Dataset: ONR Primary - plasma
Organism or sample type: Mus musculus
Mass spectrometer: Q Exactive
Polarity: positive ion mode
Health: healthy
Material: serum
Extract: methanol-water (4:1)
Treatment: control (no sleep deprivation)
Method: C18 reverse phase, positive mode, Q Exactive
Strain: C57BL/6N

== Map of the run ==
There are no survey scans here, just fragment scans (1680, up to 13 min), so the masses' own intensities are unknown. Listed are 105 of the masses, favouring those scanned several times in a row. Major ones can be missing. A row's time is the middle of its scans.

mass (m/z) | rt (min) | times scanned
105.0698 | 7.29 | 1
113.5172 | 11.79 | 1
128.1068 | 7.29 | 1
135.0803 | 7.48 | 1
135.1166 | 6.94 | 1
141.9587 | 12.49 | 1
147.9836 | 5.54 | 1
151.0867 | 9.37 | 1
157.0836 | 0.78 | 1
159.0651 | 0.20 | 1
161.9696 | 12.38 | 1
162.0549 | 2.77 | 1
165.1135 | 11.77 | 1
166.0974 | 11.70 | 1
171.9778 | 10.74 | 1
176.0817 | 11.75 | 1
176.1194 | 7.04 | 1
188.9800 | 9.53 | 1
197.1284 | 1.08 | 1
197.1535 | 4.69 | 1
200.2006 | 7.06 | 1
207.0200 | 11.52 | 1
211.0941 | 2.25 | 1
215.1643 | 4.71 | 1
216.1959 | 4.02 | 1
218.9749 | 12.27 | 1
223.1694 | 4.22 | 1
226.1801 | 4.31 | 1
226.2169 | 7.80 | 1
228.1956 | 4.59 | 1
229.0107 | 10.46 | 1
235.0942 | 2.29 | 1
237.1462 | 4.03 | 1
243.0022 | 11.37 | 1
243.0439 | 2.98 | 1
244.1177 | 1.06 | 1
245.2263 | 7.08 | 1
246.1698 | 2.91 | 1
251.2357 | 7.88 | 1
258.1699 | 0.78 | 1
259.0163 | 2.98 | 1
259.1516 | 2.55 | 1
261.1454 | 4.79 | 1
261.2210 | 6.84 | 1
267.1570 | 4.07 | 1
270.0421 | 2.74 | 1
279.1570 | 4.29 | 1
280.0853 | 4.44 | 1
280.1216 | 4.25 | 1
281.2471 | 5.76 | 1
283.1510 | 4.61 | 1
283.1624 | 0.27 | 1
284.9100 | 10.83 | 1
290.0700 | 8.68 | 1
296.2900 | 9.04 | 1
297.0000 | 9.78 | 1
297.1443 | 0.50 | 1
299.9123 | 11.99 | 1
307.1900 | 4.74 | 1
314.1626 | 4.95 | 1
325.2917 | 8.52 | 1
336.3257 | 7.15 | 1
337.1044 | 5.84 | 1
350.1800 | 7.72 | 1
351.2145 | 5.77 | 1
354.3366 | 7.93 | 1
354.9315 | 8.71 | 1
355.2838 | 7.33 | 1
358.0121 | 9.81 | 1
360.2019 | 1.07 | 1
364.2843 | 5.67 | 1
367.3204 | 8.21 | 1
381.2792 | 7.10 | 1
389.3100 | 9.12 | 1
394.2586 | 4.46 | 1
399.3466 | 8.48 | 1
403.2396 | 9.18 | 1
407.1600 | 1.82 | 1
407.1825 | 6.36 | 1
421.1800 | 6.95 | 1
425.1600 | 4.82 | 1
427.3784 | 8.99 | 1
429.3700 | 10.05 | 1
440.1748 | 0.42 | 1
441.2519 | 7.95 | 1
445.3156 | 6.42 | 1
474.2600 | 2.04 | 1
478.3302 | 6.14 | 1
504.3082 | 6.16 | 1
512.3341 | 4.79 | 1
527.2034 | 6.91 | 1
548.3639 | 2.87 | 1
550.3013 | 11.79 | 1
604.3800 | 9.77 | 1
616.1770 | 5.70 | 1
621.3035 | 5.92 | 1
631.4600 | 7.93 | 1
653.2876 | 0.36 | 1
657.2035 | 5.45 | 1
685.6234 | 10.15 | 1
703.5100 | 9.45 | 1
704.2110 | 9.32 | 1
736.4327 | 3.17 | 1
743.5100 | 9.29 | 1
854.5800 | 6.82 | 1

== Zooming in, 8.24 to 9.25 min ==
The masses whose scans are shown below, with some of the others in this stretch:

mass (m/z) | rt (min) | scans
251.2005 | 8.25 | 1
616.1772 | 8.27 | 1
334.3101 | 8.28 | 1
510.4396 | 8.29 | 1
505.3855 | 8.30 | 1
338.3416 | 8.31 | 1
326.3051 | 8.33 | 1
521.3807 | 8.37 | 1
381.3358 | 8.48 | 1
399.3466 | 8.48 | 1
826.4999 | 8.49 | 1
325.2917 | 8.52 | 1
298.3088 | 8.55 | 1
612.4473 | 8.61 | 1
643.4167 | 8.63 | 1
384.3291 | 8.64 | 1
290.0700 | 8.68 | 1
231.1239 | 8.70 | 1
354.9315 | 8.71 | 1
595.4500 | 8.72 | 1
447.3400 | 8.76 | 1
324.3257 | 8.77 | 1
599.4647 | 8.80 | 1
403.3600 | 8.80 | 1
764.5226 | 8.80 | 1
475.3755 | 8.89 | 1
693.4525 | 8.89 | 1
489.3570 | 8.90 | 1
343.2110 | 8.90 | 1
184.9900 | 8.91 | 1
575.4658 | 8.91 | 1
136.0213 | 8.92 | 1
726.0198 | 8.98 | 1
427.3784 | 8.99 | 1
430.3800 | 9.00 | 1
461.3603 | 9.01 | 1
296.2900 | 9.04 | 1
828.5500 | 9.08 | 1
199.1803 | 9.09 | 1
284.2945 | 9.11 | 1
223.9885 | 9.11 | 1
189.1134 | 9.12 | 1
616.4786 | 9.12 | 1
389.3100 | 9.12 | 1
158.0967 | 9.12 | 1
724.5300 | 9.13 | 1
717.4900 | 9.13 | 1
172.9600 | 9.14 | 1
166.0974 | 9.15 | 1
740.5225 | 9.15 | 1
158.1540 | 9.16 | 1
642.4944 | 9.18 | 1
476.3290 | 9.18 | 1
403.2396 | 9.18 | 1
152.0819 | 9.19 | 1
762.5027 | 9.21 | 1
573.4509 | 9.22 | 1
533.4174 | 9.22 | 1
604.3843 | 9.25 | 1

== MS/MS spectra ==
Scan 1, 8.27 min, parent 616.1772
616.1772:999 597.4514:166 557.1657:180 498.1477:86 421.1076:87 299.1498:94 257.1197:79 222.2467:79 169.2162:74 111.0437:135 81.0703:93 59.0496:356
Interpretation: By mass alone: 111.0437 C6H7O2+, 81.0703 C6H9+, 59.0496 C3H7O+.

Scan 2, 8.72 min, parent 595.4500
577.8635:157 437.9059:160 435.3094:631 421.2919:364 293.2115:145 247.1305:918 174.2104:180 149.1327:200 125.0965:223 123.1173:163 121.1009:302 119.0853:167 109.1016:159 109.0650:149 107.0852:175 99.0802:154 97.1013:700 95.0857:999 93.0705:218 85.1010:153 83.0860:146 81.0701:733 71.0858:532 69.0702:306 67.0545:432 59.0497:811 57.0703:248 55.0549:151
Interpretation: By mass alone: 97.1013 C7H13+, 95.0857 C7H11+, 81.0701 C6H9+, 71.0858 C5H11+, 59.0497 C3H7O+.

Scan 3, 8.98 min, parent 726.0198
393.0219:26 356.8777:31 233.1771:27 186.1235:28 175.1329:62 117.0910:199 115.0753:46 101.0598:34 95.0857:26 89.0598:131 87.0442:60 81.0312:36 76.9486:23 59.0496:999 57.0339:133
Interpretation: By mass alone: 117.0910 C6H13O2+, 89.0598 C4H9O2+, 87.0442 C4H7O2+, 59.0496 C3H7O+, 57.0339 C3H5O+.

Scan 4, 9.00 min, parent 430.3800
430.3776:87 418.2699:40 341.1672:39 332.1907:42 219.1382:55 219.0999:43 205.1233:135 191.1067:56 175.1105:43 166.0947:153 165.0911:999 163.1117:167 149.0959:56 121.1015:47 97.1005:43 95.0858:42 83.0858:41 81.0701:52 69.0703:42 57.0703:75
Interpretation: Ranked ion formulas (unconfirmed): C25H53NO2P+, score 0.11. By mass alone: 163.1117 C11H15O+, 149.0959 C10H13O+, 81.0701 C6H9+, 57.0703 C4H9+.

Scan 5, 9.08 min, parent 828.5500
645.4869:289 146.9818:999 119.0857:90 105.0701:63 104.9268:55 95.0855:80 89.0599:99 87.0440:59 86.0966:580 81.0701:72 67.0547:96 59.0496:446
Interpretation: Ion C46H80NNaO8P+, likely [M+Na]+ of C46H80NO8P; structure open. Estimated probability 0.82. Likely class: Glycerophospholipids.

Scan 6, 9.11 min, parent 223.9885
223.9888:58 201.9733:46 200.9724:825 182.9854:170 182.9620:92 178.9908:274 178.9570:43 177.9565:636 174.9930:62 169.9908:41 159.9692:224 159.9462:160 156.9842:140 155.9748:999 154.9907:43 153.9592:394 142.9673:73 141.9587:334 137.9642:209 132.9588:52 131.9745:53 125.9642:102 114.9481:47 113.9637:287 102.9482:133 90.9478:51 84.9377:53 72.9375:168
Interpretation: Reads as inorganic or metal-containing ion. Estimated probability 0.80.

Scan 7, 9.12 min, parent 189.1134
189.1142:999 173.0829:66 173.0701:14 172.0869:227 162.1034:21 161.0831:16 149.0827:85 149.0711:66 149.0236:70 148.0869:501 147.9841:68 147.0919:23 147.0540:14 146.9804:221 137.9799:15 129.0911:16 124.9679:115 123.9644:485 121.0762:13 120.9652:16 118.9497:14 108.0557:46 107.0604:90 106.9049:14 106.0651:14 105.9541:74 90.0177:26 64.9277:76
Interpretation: The ion is C10H13N4+. This scan alone may not settle the call.

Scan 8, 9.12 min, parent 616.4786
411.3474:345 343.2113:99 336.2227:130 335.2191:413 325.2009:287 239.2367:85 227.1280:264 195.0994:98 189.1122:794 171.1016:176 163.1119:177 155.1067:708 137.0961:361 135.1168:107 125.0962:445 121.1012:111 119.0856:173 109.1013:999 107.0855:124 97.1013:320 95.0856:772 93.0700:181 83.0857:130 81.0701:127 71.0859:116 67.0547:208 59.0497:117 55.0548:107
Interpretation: Best ion formula, uncertain: C34H66NO8+.

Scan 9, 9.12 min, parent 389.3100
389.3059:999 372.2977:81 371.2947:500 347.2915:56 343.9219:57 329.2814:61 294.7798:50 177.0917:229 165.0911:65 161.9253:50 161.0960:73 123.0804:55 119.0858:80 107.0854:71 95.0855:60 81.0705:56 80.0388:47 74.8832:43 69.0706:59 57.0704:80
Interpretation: By mass alone: 119.0858 C9H11+, 107.0854 C8H11+, 95.0855 C7H11+, 81.0705 C6H9+, 57.0704 C4H9+.

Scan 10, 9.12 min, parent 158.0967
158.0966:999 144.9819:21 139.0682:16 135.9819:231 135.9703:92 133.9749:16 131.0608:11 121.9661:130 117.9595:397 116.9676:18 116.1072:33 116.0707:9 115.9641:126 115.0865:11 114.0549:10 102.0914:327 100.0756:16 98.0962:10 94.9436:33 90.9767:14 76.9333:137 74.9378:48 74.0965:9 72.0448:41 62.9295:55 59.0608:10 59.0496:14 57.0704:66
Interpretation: Reads as inorganic or metal-containing ion. This scan alone may not settle the call. Estimated probability 0.76.

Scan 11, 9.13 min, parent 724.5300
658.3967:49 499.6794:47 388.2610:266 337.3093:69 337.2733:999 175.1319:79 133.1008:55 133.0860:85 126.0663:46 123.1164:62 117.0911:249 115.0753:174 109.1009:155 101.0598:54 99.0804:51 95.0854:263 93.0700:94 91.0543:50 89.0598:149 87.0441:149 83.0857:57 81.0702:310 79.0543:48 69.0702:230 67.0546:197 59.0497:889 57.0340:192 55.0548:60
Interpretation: A weak lead: PE O-36:5, C41H74NO7P, [M+H]+. This scan alone may not settle the call. Estimated probability 0.53.

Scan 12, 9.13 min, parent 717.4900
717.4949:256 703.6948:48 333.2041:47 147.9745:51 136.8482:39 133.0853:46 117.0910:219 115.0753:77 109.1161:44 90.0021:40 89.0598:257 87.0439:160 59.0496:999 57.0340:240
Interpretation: Ranked ion formulas (unconfirmed): C37H69N2O11+, score 0.11. By mass alone: 117.0910 C6H13O2+, 89.0598 C4H9O2+, 87.0439 C4H7O2+, 59.0496 C3H7O+, 57.0340 C3H5O+. Often a marker: 89.0598 (polyethylene glycol unit); isomers are possible.

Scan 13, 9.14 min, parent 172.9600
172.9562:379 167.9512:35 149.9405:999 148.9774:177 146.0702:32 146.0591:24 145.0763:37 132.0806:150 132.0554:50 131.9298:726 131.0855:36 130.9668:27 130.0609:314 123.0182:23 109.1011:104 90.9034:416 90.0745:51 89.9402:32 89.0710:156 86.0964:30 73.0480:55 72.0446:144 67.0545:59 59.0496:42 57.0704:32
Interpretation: Reads as inorganic or metal-containing ion. This scan alone may not settle the call. Estimated probability 0.78.

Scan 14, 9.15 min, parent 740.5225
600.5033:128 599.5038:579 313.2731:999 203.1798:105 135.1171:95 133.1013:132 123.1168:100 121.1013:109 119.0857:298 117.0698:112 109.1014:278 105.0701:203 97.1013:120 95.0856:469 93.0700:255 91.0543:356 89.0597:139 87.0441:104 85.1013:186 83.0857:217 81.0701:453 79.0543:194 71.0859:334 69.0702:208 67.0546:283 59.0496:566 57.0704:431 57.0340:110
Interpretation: [M+H]+ of PE 36:4, C41H74NO8P (rule-based lipid annotation).

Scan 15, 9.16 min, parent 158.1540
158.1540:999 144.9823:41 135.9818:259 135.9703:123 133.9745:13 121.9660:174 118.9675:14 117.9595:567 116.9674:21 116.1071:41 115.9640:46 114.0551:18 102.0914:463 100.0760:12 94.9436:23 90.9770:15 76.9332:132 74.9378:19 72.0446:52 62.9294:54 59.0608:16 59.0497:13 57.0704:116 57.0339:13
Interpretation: Ion C9H20NO+, likely [M+H]+ of C9H19NO; structure open.

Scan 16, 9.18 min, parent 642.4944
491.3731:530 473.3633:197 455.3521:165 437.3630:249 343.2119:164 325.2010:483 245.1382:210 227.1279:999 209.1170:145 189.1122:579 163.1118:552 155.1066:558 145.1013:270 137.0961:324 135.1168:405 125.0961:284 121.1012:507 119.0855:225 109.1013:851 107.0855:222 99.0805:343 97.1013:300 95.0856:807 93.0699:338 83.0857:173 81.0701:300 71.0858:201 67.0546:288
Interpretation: Ion C36H68NO8+, likely [M+NH4]+ of C36H64O8; structure open. Estimated probability 0.89.

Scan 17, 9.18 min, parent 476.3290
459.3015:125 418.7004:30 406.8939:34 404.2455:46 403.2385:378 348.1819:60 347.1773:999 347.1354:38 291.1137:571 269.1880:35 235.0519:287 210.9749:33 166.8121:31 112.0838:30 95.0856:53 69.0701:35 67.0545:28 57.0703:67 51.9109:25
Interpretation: [M+NH4]+ of C28H43O3P; best candidate, uncertain: bis(2,4-ditert-butylphenyl) hydrogen phosphite, CC(C)(C)c1ccc(OP(O)Oc2ccc(C(C)(C)C)cc2C(C)(C)C)c(C(C)(C)C)c1. Estimated probability 0.57.
Candidates for C28H43O3P [M+NH4]+, with the chance of each: bis(2,4-ditert-butylphenyl) hydrogen phosphite, CC(C)(C)c1ccc(OP(O)Oc2ccc(C(C)(C)C)cc2C(C)(C)C)c(C(C)(C)C)c1: 0.57 | none of these: 0.43

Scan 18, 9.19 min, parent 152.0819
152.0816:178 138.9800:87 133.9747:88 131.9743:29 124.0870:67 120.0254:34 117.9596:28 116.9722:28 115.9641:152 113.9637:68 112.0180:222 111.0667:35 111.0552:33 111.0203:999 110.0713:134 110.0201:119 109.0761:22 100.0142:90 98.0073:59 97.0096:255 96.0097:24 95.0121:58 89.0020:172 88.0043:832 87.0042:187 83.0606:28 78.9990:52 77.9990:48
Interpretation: Best ion formula, uncertain: C7H10N3O+. This scan alone may not settle the call. Much of the strong signal is not assigned to this ion.

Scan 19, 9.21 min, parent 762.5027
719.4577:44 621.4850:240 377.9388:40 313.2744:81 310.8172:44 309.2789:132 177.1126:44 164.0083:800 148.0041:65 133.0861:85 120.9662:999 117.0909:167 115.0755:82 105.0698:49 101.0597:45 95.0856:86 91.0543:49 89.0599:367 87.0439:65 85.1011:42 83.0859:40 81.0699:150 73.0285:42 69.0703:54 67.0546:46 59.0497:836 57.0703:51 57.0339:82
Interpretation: Comes out with scan 14, and the two masses fit one molecule, C41H74NO8P, as [M+H]+ there and [M+Na]+ here. The ion is then C41H74NNaO8P+.

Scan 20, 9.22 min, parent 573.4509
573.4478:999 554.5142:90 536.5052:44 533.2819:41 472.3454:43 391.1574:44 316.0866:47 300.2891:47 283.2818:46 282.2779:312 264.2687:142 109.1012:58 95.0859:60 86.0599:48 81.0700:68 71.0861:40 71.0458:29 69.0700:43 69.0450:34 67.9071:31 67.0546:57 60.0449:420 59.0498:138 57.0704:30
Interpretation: By mass alone: 109.1012 C8H13+, 95.0859 C7H11+, 81.0700 C6H9+, 60.0449 C2H6NO+, 59.0498 C3H7O+.

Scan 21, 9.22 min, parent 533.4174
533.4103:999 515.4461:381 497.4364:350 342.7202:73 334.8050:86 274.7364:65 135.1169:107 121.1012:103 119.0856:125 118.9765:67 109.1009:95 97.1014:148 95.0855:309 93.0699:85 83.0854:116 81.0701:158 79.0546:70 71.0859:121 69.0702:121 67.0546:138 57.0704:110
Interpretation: By mass alone: 119.0856 C9H11+, 97.1014 C7H13+, 95.0855 C7H11+, 81.0701 C6H9+, 67.0546 C5H7+.

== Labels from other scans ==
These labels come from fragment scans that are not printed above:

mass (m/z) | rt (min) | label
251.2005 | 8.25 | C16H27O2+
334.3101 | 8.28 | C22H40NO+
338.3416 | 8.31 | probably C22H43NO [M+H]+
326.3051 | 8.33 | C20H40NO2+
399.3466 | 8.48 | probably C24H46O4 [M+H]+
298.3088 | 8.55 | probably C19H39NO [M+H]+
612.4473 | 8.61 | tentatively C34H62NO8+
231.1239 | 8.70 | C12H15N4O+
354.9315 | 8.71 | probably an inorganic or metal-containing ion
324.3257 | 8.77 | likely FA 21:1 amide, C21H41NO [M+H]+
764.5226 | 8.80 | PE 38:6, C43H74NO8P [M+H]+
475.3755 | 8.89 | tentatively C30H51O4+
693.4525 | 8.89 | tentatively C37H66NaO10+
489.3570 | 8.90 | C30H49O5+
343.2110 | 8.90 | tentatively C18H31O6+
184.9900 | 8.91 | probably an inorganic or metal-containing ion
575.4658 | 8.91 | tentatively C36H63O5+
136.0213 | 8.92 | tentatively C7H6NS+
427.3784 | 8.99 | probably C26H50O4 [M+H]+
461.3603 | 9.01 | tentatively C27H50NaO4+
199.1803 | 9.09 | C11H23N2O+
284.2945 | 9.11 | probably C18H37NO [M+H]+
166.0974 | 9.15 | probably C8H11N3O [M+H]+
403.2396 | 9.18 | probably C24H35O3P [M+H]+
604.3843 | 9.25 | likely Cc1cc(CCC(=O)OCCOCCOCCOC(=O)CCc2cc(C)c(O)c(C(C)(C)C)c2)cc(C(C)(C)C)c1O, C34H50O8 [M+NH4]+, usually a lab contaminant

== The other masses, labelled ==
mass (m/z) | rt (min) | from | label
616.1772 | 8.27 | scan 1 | unknown
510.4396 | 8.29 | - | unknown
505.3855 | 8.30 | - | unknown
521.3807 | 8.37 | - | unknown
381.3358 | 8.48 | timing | probably [M+H-H2O]+ of the molecule that gives 399.3466 (C24H46O4)
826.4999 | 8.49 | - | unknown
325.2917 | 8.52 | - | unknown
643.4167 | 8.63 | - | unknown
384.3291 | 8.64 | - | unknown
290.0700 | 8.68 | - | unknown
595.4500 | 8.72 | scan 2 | unknown
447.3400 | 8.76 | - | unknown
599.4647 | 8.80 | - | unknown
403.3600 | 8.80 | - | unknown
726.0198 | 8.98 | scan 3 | unknown
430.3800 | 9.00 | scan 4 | unknown
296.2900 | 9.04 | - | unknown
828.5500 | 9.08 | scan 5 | probably C46H80NO8P [M+Na]+
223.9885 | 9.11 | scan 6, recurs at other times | probably an inorganic or metal-containing ion (perhaps background, or a peak's tail)
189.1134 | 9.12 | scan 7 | probably C10H13N4+
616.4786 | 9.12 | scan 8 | tentatively C34H66NO8+
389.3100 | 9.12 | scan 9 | unknown
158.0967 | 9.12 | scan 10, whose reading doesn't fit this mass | unknown
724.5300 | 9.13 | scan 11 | tentatively PE O-36:5, C41H74NO7P [M+H]+
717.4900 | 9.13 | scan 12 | unknown
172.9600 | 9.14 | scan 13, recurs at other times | probably an inorganic or metal-containing ion (perhaps background, or a peak's tail)
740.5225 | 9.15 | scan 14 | PE 36:4, C41H74NO8P [M+H]+
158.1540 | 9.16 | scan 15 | probably C9H19NO [M+H]+
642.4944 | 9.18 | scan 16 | probably C36H64O8 [M+NH4]+
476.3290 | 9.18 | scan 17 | tentatively bis(2,4-ditert-butylphenyl) hydrogen phosphite, C28H43O3P [M+NH4]+, usually a lab contaminant
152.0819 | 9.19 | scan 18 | tentatively C7H10N3O+ (the spectrum may be mixed)
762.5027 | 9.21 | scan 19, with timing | probably [M+Na]+ of the molecule that gives 740.5225 (PE 36:4)
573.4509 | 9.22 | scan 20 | unknown
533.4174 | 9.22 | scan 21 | unknown

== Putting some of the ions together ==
- At 8.48 min, 2 masses probably come from one molecule, C24H46O4: 399.3466 [M+H]+ and 381.3358 [M+H-H2O]+.
- At 9.15 min, 2 masses probably come from one molecule, PE 36:4 (C41H74NO8P): 740.5225 [M+H]+ and 762.5027 [M+Na]+.